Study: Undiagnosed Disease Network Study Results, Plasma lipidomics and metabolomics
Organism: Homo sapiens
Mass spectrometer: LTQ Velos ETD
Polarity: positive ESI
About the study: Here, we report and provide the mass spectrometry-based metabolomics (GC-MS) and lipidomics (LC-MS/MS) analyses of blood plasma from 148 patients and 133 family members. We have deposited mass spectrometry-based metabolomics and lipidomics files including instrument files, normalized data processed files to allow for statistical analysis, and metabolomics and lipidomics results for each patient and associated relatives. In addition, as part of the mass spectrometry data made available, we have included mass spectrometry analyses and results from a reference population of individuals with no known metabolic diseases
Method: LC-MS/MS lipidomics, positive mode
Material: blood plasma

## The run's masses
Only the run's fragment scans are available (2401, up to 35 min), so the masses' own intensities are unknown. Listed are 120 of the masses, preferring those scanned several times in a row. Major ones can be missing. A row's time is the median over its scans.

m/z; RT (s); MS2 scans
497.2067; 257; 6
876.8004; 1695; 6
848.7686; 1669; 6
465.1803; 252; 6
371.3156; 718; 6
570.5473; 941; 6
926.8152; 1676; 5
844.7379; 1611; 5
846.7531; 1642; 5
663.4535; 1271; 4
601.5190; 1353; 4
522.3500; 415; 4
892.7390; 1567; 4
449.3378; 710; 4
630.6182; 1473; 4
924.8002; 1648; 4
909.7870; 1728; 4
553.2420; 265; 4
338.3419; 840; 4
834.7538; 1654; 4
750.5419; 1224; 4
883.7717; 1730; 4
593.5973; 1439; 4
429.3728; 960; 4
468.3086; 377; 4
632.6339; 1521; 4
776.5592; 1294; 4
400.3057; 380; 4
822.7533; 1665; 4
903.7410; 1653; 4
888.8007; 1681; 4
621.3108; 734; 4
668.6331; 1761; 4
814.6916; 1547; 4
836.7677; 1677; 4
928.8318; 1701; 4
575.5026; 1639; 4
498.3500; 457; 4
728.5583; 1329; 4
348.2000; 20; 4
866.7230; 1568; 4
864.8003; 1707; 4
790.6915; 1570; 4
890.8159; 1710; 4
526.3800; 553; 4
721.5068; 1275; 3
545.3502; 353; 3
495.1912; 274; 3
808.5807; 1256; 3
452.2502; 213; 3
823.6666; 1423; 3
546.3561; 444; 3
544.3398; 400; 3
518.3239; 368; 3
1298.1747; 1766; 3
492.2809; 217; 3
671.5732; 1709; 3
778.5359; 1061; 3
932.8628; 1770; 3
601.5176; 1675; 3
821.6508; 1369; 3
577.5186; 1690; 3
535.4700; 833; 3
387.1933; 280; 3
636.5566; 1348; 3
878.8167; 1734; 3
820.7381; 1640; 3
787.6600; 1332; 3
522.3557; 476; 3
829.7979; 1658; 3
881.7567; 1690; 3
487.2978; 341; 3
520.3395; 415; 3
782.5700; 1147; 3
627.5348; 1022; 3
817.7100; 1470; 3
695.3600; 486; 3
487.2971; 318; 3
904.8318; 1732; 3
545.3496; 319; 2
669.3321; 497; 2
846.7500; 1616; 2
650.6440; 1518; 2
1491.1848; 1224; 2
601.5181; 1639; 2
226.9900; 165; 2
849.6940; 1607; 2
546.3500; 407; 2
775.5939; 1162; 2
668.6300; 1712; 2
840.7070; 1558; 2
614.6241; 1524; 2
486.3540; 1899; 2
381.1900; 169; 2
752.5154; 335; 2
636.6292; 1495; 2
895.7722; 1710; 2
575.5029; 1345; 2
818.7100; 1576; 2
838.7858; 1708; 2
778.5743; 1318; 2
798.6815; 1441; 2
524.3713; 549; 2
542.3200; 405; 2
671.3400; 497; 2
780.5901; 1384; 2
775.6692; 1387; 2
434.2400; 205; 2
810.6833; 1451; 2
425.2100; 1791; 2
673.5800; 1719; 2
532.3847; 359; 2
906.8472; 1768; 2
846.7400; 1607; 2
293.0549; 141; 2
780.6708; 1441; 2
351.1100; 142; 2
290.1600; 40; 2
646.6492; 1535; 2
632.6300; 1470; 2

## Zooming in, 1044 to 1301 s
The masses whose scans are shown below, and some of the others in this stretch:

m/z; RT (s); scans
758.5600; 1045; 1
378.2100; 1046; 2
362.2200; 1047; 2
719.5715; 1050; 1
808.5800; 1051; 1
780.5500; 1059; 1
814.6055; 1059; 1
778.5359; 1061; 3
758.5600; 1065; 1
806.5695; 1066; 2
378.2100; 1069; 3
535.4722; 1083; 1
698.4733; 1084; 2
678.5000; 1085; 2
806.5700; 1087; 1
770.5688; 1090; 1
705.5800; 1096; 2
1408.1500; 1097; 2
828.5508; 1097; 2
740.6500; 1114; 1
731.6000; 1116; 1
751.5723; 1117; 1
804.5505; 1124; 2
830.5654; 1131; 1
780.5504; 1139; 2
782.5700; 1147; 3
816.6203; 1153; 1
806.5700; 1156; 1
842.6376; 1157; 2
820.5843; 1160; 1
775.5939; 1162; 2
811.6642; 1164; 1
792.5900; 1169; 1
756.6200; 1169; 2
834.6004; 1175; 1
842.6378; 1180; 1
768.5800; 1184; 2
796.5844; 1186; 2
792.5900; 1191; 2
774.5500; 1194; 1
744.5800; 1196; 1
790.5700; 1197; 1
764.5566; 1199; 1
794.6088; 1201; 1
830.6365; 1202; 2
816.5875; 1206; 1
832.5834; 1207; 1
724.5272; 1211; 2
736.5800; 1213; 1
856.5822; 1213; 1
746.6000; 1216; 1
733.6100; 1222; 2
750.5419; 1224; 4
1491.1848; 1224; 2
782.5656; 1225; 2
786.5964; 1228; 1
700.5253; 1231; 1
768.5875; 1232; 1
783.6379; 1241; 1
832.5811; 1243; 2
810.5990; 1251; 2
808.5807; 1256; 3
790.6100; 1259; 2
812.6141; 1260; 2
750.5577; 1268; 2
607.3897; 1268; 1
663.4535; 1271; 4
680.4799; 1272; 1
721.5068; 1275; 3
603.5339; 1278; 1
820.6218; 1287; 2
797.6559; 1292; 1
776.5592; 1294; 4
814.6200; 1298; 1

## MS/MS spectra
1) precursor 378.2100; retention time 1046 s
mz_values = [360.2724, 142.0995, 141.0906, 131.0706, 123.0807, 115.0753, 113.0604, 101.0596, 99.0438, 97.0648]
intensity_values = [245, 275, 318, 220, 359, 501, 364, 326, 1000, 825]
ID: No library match. Formula candidates: C21H32NO3S+, score 0.22. Small ions: 131.0706 C6H11O3+, 123.0807 C8H11O+, 115.0753 C6H11O2+, 113.0604 C6H9O2+, 101.0596 C5H9O2+, 97.0648 C6H9O+.

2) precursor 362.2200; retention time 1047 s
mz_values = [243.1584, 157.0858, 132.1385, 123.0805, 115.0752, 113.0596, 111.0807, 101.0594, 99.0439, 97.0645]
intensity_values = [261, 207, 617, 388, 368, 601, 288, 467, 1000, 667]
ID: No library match. No confident formula. Small ions: 132.1385 C7H18NO+, 123.0805 C8H11O+, 111.0807 C7H11O+, 99.0439 C5H7O2+.

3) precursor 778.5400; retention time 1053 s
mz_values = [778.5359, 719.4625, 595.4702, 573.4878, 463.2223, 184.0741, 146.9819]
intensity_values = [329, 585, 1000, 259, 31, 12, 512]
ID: Tentative composition C42H78NNaO8P+.
Peak formulas, by exact mass:
- 146.9819 = C2H5NaO4P+
- 719.4625 = C39H69NaO8P+ loss of C3H9N
- 778.5359 = C42H78NNaO8P+ precursor

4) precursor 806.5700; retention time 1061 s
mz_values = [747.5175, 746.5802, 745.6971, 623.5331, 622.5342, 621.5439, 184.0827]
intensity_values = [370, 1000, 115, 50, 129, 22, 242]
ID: Tentative composition C46H81NO8P+. This scan alone may not settle the call.

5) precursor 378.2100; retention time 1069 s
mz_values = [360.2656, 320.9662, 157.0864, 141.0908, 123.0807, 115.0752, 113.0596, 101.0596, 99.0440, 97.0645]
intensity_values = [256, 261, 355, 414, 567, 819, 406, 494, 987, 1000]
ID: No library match. Formula candidates: C21H32NO3S+, score 0.20. Small ions: 157.0864 C8H13O3+, 123.0807 C8H11O+, 113.0596 C6H9O2+, 99.0440 C5H7O2+.

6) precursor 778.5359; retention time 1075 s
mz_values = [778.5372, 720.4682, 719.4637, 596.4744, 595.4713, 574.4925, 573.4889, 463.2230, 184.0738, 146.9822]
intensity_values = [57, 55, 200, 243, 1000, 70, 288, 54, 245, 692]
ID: Tentative composition C42H78NNaO8P+.
Peak formulas, by exact mass:
- 146.9822 = C2H5NaO4P+
- 463.2230 = C23H37NaO6P+
- 573.4889 = C37H65O4+
- 719.4637 = C39H69NaO8P+ loss of C3H9N
- 778.5372 = C42H78NNaO8P+ precursor

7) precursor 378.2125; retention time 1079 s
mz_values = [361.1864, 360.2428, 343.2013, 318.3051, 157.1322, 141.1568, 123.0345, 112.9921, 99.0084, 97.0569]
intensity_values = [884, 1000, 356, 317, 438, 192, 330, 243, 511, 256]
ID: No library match. No confident formula. Losses from the precursor: NH3 to 361.1864. Small ions: 99.0084 C4H3O3+.

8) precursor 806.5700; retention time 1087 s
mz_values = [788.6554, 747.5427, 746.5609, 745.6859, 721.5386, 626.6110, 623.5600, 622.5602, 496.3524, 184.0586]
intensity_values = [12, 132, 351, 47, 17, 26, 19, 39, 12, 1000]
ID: Tentative composition C46H81NO8P+.

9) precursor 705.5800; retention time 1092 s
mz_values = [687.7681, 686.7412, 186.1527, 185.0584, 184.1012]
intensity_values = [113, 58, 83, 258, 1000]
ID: Tentative composition C40H82O7P+. This scan alone may not settle the call.
Peak formulas, by exact mass:
- 185.0584 = C5H14O5P+

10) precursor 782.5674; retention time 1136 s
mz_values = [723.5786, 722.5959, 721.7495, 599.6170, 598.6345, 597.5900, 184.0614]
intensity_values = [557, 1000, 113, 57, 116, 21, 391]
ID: Tentative composition C44H81NO8P+.

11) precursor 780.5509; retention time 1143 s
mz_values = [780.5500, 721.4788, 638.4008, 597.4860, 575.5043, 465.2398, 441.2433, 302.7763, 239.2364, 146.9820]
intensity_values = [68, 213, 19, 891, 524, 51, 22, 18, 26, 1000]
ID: C42H80NNaO8P+; most likely C42H80NO8P as [M+Na]+. No structure assigned. Class: Glycerophospholipids.
Peak formulas, by exact mass:
- 146.9820 = C2H5NaO4P+
- 465.2398 = C23H39NaO6P+
- 575.5043 = C37H67O4+
- 721.4788 = C39H71NaO8P+ loss of C3H9N
- 780.5500 = C42H80NNaO8P+ precursor

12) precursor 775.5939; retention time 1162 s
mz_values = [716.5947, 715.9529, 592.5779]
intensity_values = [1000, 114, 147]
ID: Tentative composition C42H84N2O8P+. This scan alone may not settle the call.
Peak formulas, by exact mass:
- 716.5947 = C41H83NO6P+ loss of CHNO2

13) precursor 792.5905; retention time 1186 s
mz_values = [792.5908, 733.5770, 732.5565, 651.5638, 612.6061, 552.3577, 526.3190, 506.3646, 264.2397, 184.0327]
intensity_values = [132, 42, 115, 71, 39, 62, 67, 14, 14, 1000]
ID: Tentative composition C46H83NO7P+. This scan alone may not settle the call.

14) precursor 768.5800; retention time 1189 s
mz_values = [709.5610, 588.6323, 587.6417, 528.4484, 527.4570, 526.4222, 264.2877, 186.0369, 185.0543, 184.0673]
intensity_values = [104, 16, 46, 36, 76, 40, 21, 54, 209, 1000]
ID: Tentative composition C44H81NO7P+. The selected precursor is its M+2 isotope peak.

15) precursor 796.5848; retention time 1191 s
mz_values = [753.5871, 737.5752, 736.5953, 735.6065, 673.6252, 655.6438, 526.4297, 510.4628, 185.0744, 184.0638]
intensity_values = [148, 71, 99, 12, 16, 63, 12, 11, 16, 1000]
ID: Tentative composition C45H83NO8P+. This scan alone may not settle the call.

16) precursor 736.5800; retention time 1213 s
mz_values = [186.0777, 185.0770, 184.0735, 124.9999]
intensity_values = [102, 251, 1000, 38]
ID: A weak lead: PC O-32:0;O, C40H82NO8P, [M+H]+.
Peak formulas, by exact mass:
- 184.0735 = C5H15NO4P+

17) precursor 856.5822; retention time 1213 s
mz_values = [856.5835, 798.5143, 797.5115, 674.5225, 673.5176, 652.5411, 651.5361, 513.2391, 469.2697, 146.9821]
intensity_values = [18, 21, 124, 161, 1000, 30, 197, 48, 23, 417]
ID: A weak lead: PC 40:6, C48H84NO8P, [M+Na]+.
Peak formulas, by exact mass:
- 146.9821 = C2H5NaO4P+
- 513.2391 = C27H39NaO6P+
- 651.5361 = C43H71O4+
- 797.5115 = C45H75NaO8P+ loss of C3H9N
- 856.5835 = C48H84NNaO8P+ precursor

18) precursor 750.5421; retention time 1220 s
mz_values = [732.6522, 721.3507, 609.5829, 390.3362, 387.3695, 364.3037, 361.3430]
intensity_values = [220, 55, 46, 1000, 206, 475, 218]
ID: A weak lead: PE O-38:6, C43H76NO7P, [M+H]+. This scan alone may not settle the call.
Peak formulas, by exact mass:
- 390.3362 = C25H44NO2+

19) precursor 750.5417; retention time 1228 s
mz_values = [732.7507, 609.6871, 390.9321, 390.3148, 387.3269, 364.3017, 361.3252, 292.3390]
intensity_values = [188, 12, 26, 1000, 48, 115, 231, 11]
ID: A weak lead: PE 38:4, C43H78NO8P, [M+H-H2O]+.
Peak formulas, by exact mass:
- 364.3017 = C26H38N+
- 387.3269 = C26H43O2+

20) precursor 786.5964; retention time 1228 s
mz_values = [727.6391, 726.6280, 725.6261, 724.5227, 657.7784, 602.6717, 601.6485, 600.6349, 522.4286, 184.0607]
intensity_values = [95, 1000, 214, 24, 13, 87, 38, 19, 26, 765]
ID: Tentative composition C44H85NO8P+. This scan alone may not settle the call.

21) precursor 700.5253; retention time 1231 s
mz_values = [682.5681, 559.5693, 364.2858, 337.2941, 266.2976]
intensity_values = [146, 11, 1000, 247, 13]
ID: Tentative composition C39H75NO7P+. Class: Glycerophospholipids. This scan alone may not settle the call.
Peak formulas, by exact mass:
- 364.2858 = C22H38NO3+

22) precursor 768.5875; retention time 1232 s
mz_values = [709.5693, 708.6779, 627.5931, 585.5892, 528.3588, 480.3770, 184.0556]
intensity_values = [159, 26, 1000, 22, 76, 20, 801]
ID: Tentative composition C44H83NO7P+.

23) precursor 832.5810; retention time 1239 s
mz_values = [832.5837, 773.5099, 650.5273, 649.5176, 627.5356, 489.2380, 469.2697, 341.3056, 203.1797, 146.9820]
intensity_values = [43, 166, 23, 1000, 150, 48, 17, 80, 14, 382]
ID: A weak lead: PC 38:4, C46H84NO8P, [M+Na]+.
Peak formulas, by exact mass:
- 146.9820 = C2H5NaO4P+
- 341.3056 = C21H41O3+
- 489.2380 = C25H39NaO6P+
- 773.5099 = C43H75NaO8P+ loss of C3H9N
- 832.5837 = C46H84NNaO8P+ precursor

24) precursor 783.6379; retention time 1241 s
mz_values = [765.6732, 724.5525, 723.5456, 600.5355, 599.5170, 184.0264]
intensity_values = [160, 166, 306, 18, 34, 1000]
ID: Tentative composition C45H88N2O6P+. This scan alone may not settle the call.

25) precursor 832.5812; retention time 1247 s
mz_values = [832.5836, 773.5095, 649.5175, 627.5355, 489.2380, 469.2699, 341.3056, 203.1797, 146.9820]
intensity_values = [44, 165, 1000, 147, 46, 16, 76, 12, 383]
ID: A weak lead: PC 38:4, C46H84NO8P, [M+Na]+.
Peak formulas, by exact mass:
- 146.9820 = C2H5NaO4P+
- 341.3056 = C21H41O3+
- 489.2380 = C25H39NaO6P+
- 773.5095 = C43H75NaO8P+ loss of C3H9N
- 832.5836 = C46H84NNaO8P+ precursor

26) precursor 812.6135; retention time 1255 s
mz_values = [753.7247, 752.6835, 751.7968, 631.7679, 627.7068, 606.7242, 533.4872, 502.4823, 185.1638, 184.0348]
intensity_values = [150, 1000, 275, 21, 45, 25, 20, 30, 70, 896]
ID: Ion formula C46H87NO8P+; adduct and structure open. This scan alone may not settle the call. Some main peaks are unassigned, so the spectrum may be mixed.

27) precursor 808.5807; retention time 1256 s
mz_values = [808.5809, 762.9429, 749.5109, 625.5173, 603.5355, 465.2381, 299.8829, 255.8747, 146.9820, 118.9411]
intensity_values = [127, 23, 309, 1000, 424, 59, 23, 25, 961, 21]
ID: Tentative composition C44H84NNaO8P+.
Peak formulas, by exact mass:
- 146.9820 = C2H5NaO4P+
- 465.2381 = C23H39NaO6P+
- 749.5109 = C41H75NaO8P+ loss of C3H9N
- 808.5809 = C44H84NNaO8P+ precursor

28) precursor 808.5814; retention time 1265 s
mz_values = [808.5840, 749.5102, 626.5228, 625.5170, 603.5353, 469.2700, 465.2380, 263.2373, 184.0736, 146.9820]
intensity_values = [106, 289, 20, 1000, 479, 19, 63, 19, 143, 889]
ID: C44H84NNaO8P+; most likely C44H84NO8P as [M+Na]+. No structure assigned. Class: Glycerophospholipids.
Peak formulas, by exact mass:
- 146.9820 = C2H5NaO4P+
- 465.2380 = C23H39NaO6P+
- 749.5102 = C41H75NaO8P+ loss of C3H9N
- 808.5840 = C44H84NNaO8P+ precursor

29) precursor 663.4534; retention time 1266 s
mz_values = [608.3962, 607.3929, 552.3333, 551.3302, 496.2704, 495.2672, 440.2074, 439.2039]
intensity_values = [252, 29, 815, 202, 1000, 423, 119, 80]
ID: [M+H]+ of C42H63O4P, probably Tris(2,4-di-tert-butylphenyl)phosphate, CC(C)(C)c1ccc(OP(=O)(Oc2ccc(C(C)(C)C)cc2C(C)(C)C)Oc2ccc(C(C)(C)C)cc2C(C)(C)C)c(C(C)(C)C)c1.

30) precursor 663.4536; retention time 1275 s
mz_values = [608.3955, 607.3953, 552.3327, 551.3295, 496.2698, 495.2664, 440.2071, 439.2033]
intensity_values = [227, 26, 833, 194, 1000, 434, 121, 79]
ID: [M+H]+ of C42H63O4P, probably Tris(2,4-di-tert-butylphenyl)phosphate, CC(C)(C)c1ccc(OP(=O)(Oc2ccc(C(C)(C)C)cc2C(C)(C)C)Oc2ccc(C(C)(C)C)cc2C(C)(C)C)c(C(C)(C)C)c1.

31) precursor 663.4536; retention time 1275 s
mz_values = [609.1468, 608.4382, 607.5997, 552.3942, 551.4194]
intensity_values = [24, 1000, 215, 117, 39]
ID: [M+H]+ of C42H63O4P, probably Tris(2,4-di-tert-butylphenyl)phosphate, CC(C)(C)c1ccc(OP(=O)(Oc2ccc(C(C)(C)C)cc2C(C)(C)C)Oc2ccc(C(C)(C)C)cc2C(C)(C)C)c(C(C)(C)C)c1. This scan alone may not settle the call.
Ranked candidates for C42H63O4P [M+H]+:
- Tris(2,4-di-tert-butylphenyl)phosphate, CC(C)(C)c1ccc(OP(=O)(Oc2ccc(C(C)(C)C)cc2C(C)(C)C)Oc2ccc(C(C)(C)C)cc2C(C)(C)C)c(C(C)(C)C)c1: 0.77
- none of these: 0.23
Peak formulas, by exact mass:
- 608.4382 = C39H61O3P+•

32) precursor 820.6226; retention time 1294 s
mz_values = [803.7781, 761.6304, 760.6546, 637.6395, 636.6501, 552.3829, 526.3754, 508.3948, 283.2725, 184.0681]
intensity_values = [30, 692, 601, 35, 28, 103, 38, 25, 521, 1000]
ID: Tentative composition C48H87NO7P+. Some main peaks are unassigned, so the spectrum may be mixed.

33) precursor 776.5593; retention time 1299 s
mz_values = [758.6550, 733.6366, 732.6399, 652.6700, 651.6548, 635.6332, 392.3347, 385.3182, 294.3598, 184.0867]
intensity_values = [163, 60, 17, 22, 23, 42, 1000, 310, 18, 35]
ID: Tentative composition C45H79NO7P+.

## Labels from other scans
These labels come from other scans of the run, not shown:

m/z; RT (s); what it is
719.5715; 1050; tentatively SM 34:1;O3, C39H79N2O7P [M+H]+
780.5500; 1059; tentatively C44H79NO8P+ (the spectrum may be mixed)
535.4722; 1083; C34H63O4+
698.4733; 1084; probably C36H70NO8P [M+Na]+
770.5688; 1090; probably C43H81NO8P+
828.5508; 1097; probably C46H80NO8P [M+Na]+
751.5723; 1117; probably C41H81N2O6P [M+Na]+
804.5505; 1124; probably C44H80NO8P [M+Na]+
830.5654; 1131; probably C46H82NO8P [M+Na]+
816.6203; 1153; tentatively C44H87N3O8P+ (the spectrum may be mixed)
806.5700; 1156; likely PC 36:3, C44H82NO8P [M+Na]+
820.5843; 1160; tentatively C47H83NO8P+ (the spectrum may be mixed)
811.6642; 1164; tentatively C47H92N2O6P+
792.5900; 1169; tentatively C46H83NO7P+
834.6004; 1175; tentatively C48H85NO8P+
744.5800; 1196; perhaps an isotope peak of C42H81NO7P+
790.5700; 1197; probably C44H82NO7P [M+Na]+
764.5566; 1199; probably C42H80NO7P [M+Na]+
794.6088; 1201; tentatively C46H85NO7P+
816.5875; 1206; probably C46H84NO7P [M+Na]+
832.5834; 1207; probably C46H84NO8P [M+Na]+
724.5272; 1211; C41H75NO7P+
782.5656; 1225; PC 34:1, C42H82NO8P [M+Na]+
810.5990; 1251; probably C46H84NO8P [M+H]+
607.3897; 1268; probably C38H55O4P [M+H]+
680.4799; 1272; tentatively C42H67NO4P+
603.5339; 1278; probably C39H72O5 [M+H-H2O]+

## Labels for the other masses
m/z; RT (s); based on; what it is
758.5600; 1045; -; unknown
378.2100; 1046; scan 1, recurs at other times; unknown (perhaps background, or a peak's tail)
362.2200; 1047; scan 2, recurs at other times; unknown (perhaps background, or a peak's tail)
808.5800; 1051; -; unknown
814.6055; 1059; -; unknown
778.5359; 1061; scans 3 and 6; tentatively C42H78NNaO8P+
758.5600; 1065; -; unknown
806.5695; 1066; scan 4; tentatively C46H81NO8P+
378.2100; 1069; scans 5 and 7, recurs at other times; unknown (perhaps background, or a peak's tail)
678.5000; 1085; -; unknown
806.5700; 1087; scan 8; tentatively C46H81NO8P+
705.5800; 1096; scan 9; tentatively C40H82O7P+
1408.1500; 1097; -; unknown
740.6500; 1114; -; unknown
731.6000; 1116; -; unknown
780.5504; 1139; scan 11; probably C42H80NO8P [M+Na]+
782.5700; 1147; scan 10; tentatively C44H81NO8P+
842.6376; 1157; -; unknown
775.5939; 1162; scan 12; tentatively C42H84N2O8P+
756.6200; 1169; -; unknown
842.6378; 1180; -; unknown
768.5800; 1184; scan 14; perhaps an isotope peak of C44H81NO7P+
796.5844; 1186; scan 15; tentatively C45H83NO8P+
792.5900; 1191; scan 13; tentatively C46H83NO7P+
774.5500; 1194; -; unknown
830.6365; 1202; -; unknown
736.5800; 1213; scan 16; tentatively PC O-32:0;O, C40H82NO8P [M+H]+
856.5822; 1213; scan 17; tentatively PC 40:6, C48H84NO8P [M+Na]+
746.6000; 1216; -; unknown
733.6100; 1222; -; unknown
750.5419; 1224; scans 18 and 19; tentatively PE O-38:6, C43H76NO7P [M+H]+
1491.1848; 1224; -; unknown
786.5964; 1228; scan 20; tentatively C44H85NO8P+
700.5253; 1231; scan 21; tentatively C39H75NO7P+
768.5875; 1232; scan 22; tentatively C44H83NO7P+
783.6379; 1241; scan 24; tentatively C45H88N2O6P+
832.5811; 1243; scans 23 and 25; tentatively PC 38:4, C46H84NO8P [M+Na]+
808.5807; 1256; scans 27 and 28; probably C44H84NO8P [M+Na]+
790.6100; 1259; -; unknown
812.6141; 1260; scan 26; probably C46H87NO8P+ (the spectrum may be mixed)
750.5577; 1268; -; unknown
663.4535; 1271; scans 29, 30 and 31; likely Tris(2,4-di-tert-butylphenyl)phosphate, C42H63O4P [M+H]+, usually a lab contaminant
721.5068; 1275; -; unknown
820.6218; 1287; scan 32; tentatively C48H87NO7P+ (the spectrum may be mixed)
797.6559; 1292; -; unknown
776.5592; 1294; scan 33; tentatively C45H79NO7P+
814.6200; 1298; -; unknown